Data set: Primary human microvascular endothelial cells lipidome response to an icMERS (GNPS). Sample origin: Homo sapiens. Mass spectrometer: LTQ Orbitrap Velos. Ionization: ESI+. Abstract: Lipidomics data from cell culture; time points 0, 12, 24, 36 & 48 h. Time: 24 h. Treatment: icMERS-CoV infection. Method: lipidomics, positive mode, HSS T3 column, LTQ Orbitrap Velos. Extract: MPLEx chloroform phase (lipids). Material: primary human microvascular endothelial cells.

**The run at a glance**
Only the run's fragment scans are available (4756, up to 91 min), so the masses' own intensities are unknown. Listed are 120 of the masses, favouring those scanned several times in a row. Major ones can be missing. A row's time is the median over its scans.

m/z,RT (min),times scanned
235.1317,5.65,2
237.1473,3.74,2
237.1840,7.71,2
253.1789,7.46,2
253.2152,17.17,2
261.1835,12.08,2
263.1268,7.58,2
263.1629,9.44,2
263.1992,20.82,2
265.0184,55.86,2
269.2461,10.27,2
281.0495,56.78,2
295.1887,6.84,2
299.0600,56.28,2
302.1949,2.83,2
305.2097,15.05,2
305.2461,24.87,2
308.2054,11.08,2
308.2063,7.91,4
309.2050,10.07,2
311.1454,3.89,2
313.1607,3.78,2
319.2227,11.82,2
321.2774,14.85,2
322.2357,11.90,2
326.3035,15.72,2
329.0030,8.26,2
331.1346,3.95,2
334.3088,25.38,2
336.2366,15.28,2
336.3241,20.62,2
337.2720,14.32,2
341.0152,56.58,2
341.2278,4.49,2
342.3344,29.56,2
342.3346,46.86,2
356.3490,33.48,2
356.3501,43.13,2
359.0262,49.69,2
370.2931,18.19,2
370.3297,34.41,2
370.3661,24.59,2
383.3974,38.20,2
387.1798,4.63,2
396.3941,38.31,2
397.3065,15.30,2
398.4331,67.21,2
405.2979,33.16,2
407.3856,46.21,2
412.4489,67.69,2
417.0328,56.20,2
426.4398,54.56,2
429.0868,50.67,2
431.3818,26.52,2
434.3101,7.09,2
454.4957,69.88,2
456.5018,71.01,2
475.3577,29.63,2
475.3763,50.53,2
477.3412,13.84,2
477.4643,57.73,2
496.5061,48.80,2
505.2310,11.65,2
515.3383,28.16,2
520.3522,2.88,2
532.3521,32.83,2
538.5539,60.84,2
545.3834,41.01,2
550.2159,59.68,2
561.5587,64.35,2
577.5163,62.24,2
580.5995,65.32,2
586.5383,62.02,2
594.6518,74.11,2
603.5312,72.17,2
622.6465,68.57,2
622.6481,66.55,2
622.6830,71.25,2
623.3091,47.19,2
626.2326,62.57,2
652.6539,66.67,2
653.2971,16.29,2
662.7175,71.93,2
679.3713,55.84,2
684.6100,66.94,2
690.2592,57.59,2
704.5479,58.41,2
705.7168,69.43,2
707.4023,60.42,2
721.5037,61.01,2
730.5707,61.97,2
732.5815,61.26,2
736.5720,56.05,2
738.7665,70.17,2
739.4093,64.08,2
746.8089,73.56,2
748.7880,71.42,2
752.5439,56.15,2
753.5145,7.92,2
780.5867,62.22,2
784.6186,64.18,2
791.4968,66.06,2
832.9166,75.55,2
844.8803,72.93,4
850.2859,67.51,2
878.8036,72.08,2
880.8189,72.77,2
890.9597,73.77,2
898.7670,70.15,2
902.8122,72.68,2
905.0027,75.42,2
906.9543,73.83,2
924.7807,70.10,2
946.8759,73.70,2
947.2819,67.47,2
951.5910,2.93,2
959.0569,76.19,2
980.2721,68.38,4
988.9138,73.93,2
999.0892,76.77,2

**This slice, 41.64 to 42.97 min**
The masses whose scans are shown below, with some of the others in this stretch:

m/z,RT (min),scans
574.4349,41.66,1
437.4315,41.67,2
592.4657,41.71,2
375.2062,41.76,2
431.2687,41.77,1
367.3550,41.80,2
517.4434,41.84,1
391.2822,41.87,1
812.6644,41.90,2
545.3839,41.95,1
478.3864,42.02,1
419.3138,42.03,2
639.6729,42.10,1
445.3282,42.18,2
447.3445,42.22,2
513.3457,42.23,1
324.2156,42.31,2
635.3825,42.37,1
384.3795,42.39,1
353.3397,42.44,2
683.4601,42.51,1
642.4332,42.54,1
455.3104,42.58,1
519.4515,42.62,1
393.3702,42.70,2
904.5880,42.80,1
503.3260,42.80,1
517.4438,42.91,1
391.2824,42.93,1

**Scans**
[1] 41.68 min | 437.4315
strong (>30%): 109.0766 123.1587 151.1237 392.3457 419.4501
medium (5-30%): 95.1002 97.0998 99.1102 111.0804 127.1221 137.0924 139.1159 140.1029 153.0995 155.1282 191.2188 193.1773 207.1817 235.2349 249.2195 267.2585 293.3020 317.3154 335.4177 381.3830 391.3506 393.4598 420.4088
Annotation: Fragments with one fitting formula: 155.1282 C7H15N4+, 127.1221 C7H15N2+, 111.0804 C7H11O+.

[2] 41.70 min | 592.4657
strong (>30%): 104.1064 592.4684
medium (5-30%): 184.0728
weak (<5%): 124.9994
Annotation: [M+H]+ of LPC O-24:1, C32H66NO6P.

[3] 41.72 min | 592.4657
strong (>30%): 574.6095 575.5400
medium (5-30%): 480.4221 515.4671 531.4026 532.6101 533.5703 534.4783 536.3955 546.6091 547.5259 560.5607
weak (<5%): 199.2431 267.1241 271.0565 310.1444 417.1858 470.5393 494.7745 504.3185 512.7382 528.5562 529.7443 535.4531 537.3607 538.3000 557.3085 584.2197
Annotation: Ion formula C32H67NO6P+; adduct and structure open. This scan alone may not settle the call.

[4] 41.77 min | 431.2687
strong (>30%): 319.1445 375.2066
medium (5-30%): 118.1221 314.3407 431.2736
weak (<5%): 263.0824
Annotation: Neutral losses: C4H8 to 375.2066. Fragments with one fitting formula: 118.1221 C6H16NO+.

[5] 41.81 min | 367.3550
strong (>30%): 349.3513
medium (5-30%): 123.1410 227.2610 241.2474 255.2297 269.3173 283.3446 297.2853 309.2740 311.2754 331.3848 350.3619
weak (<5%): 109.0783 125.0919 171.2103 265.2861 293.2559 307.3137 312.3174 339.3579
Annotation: Tentative composition C24H47O2+. Some main peaks are unassigned, so the spectrum may be mixed.

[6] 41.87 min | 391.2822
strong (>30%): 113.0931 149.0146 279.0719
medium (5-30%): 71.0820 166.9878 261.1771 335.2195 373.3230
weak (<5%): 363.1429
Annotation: Tentative composition C24H39O4+. Some main peaks are unassigned, so the spectrum may be mixed.

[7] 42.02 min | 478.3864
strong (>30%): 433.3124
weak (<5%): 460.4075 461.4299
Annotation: Tentative composition C29H52NO4+. Some main peaks are unassigned, so the spectrum may be mixed.

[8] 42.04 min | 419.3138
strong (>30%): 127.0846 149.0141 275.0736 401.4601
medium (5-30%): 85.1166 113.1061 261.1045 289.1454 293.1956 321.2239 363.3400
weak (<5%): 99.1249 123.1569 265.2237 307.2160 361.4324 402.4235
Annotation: Ion formula C26H43O4+; adduct and structure open. This scan alone may not settle the call. Some main peaks are unassigned, so the spectrum may be mixed.

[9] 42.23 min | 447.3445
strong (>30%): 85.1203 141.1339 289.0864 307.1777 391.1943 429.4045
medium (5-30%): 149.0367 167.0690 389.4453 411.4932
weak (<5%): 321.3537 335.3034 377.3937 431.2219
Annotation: Tentative composition C28H47O4+. This scan alone may not settle the call. Some main peaks are unassigned, so the spectrum may be mixed.

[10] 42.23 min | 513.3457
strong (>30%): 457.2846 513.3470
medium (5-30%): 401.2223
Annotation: Neutral losses: C4H8 to 457.2846. Tentative composition C32H50O3P+.
Chance of each structure for C32H49O3P [M+H]+:
- 12% CC(C)COp1oc2c(C(C)(C)C)cc(C(C)(C)C)cc2c2cc(C(C)(C)C)cc(C(C)(C)C)c2o1
- 8% CCCCOp1oc2c(C(C)(C)C)cc(C(C)(C)C)cc2c2cc(C(C)(C)C)cc(C(C)(C)C)c2o1 (in silico)
- 4% CC(C)COp1oc2c(CC(C)C)cc(CC(C)C)cc2c2cc(CC(C)C)cc(CC(C)C)c2o1
- 76% something else

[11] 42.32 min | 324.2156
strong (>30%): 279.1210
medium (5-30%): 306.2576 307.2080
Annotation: Tentative composition C18H30NO4+. Some main peaks are unassigned, so the spectrum may be mixed.

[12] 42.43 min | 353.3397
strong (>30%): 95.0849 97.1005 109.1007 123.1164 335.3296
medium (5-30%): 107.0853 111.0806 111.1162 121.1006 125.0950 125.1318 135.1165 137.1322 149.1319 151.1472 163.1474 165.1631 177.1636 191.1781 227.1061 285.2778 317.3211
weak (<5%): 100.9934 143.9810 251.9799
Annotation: Likely formula C23H44O2 ([M+H]+, ion C23H45O2+).

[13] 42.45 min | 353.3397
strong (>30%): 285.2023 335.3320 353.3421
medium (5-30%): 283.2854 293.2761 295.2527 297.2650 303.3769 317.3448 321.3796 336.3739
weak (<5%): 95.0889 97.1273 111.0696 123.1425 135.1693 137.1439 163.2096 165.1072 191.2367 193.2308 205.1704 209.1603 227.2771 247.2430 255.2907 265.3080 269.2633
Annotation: Ion formula C23H45O2+; adduct and structure open. This scan alone may not settle the call.

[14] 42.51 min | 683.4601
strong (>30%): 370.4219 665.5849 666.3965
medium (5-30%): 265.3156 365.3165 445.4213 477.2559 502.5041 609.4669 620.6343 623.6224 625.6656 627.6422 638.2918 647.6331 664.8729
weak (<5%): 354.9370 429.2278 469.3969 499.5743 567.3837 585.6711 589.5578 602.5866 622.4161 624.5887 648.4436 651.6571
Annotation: Ion formula C40H63N2O7+; adduct and structure open. Another ion of the same compound would help confirm this. Some main peaks are unassigned, so the spectrum may be mixed.

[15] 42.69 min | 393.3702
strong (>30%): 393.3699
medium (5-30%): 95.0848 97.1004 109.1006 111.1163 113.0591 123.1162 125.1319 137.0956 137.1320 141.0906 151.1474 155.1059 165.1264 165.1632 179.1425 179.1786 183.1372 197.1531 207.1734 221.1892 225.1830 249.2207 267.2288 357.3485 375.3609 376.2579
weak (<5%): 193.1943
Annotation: Tentative composition C26H49O2+.

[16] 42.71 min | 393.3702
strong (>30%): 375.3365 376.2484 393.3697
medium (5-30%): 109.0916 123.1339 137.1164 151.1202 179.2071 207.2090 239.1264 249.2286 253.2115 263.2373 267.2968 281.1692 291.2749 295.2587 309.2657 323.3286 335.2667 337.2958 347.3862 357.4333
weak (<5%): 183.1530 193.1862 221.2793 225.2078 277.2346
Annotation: Tentative composition C26H49O2+. This scan alone may not settle the call. Some main peaks are unassigned, so the spectrum may be mixed.

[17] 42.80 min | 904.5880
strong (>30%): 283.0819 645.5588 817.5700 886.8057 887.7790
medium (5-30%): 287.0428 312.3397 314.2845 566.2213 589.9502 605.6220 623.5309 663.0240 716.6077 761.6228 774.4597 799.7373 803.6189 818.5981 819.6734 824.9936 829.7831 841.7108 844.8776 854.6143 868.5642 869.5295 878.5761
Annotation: Tentative composition C47H87NO13P+.

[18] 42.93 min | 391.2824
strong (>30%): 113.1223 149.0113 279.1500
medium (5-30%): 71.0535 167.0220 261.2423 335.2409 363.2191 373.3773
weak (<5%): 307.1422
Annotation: Ion formula C24H39O4+; adduct and structure open. This scan alone may not settle the call. Some main peaks are unassigned, so the spectrum may be mixed.

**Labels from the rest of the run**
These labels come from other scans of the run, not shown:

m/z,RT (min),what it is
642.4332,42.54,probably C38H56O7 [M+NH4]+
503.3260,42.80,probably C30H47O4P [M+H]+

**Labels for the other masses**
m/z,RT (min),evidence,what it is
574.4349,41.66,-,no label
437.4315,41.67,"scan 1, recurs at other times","no label (perhaps background, or a peak's tail)"
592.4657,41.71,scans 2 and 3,"LPC O-24:1, C32H66NO6P [M+H]+"
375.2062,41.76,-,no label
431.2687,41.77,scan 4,no label
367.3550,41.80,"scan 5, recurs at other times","tentatively C24H47O2+ (the spectrum may be mixed) (perhaps background, or a peak's tail)"
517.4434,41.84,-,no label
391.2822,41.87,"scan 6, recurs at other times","tentatively C24H39O4+ (the spectrum may be mixed) (perhaps background, or a peak's tail)"
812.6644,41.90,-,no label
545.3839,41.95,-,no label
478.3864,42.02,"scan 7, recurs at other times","tentatively C29H52NO4+ (the spectrum may be mixed) (perhaps background, or a peak's tail)"
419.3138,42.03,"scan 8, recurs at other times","probably C26H43O4+ (the spectrum may be mixed) (perhaps background, or a peak's tail)"
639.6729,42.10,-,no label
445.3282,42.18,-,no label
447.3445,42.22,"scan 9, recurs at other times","tentatively C28H47O4+ (the spectrum may be mixed) (perhaps background, or a peak's tail)"
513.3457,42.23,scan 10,tentatively C32H50O3P+
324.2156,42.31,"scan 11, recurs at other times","tentatively C18H30NO4+ (the spectrum may be mixed) (perhaps background, or a peak's tail)"
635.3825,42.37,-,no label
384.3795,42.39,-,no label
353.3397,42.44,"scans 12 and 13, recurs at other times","probably C23H44O2 [M+H]+ (perhaps background, or a peak's tail)"
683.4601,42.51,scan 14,probably C40H63N2O7+ (the spectrum may be mixed)
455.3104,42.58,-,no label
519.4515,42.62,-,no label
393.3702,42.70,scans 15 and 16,tentatively C26H49O2+
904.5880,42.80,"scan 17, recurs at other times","tentatively C47H87NO13P+ (perhaps background, or a peak's tail)"
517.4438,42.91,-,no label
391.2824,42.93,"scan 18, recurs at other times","probably C24H39O4+ (the spectrum may be mixed) (perhaps background, or a peak's tail)"